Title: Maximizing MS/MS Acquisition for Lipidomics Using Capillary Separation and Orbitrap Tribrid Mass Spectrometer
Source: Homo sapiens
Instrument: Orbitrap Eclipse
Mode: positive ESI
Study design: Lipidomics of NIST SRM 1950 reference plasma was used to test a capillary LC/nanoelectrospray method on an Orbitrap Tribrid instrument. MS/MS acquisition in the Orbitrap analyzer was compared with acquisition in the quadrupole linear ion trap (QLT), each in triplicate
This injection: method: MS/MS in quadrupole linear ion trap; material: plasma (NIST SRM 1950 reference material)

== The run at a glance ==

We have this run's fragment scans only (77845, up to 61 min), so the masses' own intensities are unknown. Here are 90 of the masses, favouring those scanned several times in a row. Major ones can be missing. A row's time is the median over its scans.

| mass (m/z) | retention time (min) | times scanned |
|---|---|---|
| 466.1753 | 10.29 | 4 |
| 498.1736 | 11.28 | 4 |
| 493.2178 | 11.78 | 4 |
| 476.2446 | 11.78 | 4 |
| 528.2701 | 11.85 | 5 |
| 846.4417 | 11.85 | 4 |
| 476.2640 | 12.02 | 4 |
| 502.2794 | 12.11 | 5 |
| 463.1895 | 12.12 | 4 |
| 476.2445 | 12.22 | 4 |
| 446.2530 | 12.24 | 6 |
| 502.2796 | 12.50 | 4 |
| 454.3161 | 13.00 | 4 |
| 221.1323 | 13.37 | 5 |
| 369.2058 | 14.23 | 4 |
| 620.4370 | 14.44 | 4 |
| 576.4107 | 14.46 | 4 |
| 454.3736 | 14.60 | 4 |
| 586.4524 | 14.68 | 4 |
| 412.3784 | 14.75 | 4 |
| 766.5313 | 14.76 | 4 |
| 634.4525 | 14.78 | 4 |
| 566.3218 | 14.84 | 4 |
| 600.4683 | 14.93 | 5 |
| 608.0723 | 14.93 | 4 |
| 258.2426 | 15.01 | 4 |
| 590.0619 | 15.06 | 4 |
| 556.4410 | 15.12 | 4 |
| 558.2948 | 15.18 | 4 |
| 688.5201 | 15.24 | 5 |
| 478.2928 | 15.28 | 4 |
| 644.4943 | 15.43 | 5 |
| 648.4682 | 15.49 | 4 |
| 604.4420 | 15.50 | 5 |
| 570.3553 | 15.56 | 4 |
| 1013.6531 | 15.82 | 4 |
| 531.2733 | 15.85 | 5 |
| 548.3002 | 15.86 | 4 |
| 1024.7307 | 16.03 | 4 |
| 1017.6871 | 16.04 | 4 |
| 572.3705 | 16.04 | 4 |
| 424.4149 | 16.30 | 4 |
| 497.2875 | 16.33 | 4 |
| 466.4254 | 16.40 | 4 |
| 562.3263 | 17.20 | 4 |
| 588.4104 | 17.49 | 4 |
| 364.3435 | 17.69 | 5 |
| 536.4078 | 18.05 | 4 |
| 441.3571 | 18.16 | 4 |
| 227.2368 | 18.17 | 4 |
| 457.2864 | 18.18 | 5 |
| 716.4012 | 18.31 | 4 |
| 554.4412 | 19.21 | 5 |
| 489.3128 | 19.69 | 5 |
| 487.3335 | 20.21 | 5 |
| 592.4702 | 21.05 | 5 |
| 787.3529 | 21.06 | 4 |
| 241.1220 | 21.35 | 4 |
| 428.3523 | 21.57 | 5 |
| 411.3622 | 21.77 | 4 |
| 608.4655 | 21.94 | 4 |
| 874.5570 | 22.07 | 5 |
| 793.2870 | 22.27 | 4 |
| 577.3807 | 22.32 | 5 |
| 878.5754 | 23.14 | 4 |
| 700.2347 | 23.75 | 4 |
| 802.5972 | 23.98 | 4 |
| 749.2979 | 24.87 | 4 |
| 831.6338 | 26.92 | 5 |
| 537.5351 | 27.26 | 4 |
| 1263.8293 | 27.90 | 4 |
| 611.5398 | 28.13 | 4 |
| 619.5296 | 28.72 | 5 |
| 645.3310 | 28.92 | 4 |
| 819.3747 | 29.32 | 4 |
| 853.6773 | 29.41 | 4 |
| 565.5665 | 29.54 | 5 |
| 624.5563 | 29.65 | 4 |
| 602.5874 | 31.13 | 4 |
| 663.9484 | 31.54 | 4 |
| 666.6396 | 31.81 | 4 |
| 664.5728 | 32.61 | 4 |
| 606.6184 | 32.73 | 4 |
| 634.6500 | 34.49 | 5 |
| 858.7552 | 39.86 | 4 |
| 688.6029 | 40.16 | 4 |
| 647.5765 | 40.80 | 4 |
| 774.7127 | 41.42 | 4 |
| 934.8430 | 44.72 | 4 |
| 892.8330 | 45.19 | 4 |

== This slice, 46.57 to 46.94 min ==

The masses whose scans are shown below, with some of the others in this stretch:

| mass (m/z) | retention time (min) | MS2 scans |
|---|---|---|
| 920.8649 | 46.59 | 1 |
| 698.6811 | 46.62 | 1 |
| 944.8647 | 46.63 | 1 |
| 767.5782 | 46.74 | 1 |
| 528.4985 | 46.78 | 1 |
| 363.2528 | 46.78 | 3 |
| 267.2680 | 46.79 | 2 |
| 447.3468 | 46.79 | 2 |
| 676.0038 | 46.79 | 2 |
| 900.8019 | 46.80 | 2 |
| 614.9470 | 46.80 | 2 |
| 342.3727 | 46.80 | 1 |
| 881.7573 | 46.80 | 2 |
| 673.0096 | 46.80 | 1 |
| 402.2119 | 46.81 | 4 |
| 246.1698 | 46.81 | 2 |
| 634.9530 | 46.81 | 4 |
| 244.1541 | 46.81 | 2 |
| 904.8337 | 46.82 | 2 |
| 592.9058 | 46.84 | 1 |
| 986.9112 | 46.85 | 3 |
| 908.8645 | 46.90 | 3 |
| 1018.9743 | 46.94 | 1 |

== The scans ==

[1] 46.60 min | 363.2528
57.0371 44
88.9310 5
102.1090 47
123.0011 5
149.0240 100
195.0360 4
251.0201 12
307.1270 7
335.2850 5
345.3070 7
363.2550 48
Ion formula probably C22H35O4+.

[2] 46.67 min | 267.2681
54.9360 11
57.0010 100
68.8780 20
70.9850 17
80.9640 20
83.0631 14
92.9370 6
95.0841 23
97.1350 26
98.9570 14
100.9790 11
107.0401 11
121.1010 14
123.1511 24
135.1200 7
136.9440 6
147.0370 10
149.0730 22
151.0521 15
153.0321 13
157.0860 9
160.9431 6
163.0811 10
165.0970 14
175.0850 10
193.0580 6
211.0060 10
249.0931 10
No formula scored well. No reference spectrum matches.

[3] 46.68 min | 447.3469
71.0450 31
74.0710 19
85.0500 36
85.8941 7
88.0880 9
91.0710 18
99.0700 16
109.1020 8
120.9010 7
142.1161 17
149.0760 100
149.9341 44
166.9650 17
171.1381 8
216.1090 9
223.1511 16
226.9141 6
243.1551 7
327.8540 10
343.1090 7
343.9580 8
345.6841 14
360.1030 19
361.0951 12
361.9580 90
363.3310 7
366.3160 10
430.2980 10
Ion formula probably C28H47O4+. Much of the strong signal is not assigned to this ion.

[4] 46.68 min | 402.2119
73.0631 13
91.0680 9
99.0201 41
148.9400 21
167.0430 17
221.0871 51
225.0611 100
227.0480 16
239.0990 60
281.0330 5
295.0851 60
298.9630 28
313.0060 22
Likely siloxane background ion. A better scan would help confirm this.

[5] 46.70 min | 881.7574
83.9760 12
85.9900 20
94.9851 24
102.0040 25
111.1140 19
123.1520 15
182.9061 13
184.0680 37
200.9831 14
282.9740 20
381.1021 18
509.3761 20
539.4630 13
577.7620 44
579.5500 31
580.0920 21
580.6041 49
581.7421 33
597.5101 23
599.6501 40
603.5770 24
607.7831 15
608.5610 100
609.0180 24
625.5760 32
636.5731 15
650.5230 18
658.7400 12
Ion formula probably C55H102NaO6+. Another ion of the same compound would help confirm this.

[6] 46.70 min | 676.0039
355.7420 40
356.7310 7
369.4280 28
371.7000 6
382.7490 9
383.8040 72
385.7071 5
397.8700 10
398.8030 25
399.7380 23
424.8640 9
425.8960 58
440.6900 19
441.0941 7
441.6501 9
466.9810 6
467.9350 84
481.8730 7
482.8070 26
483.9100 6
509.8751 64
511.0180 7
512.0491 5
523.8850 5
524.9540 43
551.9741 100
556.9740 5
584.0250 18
Likely inorganic or metal-containing ion.

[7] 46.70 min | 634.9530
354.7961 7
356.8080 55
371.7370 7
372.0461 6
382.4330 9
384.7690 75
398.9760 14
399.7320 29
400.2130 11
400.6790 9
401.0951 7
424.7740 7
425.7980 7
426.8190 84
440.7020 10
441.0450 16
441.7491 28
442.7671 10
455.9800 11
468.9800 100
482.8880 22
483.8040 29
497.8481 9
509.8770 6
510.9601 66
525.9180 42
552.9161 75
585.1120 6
Likely inorganic or metal-containing ion.

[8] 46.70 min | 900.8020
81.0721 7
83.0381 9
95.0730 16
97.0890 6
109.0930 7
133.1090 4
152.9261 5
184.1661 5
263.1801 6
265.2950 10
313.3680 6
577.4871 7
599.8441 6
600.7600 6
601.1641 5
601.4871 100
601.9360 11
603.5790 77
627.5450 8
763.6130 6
Ion formula probably C57H106NO6+.

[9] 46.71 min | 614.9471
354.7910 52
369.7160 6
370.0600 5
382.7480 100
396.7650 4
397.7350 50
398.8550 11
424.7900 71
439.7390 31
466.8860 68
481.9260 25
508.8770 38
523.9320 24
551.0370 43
Likely inorganic or metal-containing ion.

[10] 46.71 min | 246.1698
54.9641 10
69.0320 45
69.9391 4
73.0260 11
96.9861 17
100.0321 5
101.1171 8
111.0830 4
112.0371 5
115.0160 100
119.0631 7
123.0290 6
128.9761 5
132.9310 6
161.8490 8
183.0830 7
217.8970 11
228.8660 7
Ion formula probably C12H24NO4+. A better scan would help confirm this. Much of the strong signal is not assigned to this ion.

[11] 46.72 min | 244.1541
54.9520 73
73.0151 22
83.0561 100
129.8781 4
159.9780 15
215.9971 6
Ion formula probably C12H22NO4+. A better scan would help confirm this. Much of the strong signal is not assigned to this ion.

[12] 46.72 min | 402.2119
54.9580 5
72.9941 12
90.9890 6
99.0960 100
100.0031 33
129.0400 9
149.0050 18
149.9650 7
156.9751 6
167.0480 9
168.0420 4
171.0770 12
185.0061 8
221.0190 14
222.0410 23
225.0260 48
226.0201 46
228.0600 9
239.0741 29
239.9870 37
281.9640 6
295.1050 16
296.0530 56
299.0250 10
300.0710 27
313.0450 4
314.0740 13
Likely siloxane background ion. A better scan would help confirm this.

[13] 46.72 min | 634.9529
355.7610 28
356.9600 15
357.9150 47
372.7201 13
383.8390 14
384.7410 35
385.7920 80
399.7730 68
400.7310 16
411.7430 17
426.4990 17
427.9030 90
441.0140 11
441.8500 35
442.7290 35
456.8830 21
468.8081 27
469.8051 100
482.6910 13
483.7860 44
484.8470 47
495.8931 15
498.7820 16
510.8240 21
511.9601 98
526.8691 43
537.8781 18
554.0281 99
Likely inorganic or metal-containing ion.

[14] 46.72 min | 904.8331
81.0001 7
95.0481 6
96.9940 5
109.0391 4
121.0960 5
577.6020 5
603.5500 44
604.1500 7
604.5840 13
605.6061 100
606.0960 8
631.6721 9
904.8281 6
Ion formula probably C57H110NO6+.

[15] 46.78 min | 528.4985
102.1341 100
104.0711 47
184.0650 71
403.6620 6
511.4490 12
Ion formula probably C32H66NO4+. Much of the strong signal is not assigned to this ion.

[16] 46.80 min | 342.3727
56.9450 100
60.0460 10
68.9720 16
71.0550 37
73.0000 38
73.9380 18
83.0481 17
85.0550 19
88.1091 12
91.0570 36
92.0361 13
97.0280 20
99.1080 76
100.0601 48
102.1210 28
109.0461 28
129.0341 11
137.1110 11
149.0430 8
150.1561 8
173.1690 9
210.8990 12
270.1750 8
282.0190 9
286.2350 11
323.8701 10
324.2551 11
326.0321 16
No formula scored well. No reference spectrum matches.

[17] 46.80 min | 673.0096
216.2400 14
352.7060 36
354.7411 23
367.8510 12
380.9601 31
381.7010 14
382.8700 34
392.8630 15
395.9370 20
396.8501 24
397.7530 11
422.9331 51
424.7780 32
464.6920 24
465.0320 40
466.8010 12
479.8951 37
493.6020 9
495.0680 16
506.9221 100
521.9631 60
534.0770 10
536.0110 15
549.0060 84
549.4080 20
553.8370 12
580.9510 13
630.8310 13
Likely inorganic or metal-containing ion.

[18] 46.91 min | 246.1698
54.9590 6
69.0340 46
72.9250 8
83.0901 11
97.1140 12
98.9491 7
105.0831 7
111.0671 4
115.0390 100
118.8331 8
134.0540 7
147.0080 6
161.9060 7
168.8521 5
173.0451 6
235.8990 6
Ion formula C12H24NO4+; adduct and structure open.
Peak formulas, by exact mass: 115.0390 C5H7O3+ | 69.0340 C4H5O+

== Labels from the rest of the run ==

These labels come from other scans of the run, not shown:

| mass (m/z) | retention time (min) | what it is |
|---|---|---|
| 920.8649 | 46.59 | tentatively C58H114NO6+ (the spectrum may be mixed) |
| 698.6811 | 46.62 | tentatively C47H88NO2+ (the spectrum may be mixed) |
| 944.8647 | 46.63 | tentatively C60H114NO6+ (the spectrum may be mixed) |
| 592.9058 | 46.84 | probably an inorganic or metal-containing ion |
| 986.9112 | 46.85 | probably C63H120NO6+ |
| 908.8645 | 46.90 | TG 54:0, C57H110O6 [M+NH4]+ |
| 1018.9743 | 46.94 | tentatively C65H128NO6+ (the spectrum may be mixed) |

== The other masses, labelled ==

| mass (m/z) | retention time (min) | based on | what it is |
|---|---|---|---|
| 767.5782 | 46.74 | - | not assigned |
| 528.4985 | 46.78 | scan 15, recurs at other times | tentatively C32H66NO4+ (the spectrum may be mixed) (perhaps background, or a peak's tail) |
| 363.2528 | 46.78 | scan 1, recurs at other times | tentatively C22H35O4+ (perhaps background, or a peak's tail) |
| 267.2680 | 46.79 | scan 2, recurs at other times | not assigned (perhaps background, or a peak's tail) |
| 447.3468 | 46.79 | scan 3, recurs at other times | tentatively C28H47O4+ (the spectrum may be mixed) (perhaps background, or a peak's tail) |
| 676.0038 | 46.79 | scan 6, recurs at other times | probably an inorganic or metal-containing ion (perhaps background, or a peak's tail) |
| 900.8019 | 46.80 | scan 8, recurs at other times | tentatively C57H106NO6+ (perhaps background, or a peak's tail) |
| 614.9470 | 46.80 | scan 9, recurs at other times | probably an inorganic or metal-containing ion (perhaps background, or a peak's tail) |
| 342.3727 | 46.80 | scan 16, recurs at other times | not assigned (perhaps background, or a peak's tail) |
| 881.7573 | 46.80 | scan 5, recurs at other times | tentatively C55H102NaO6+ (perhaps background, or a peak's tail) |
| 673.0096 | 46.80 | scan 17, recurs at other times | probably an inorganic or metal-containing ion (perhaps background, or a peak's tail) |
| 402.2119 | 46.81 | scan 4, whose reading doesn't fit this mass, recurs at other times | not assigned (perhaps background, or a peak's tail) |
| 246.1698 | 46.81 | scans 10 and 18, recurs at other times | tentatively C12H24NO4+ (the spectrum may be mixed) (perhaps background, or a peak's tail) |
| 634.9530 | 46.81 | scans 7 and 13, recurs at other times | probably an inorganic or metal-containing ion (perhaps background, or a peak's tail) |
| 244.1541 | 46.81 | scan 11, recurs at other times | tentatively C12H22NO4+ (the spectrum may be mixed) (perhaps background, or a peak's tail) |
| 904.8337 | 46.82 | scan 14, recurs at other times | tentatively C57H110NO6+ (perhaps background, or a peak's tail) |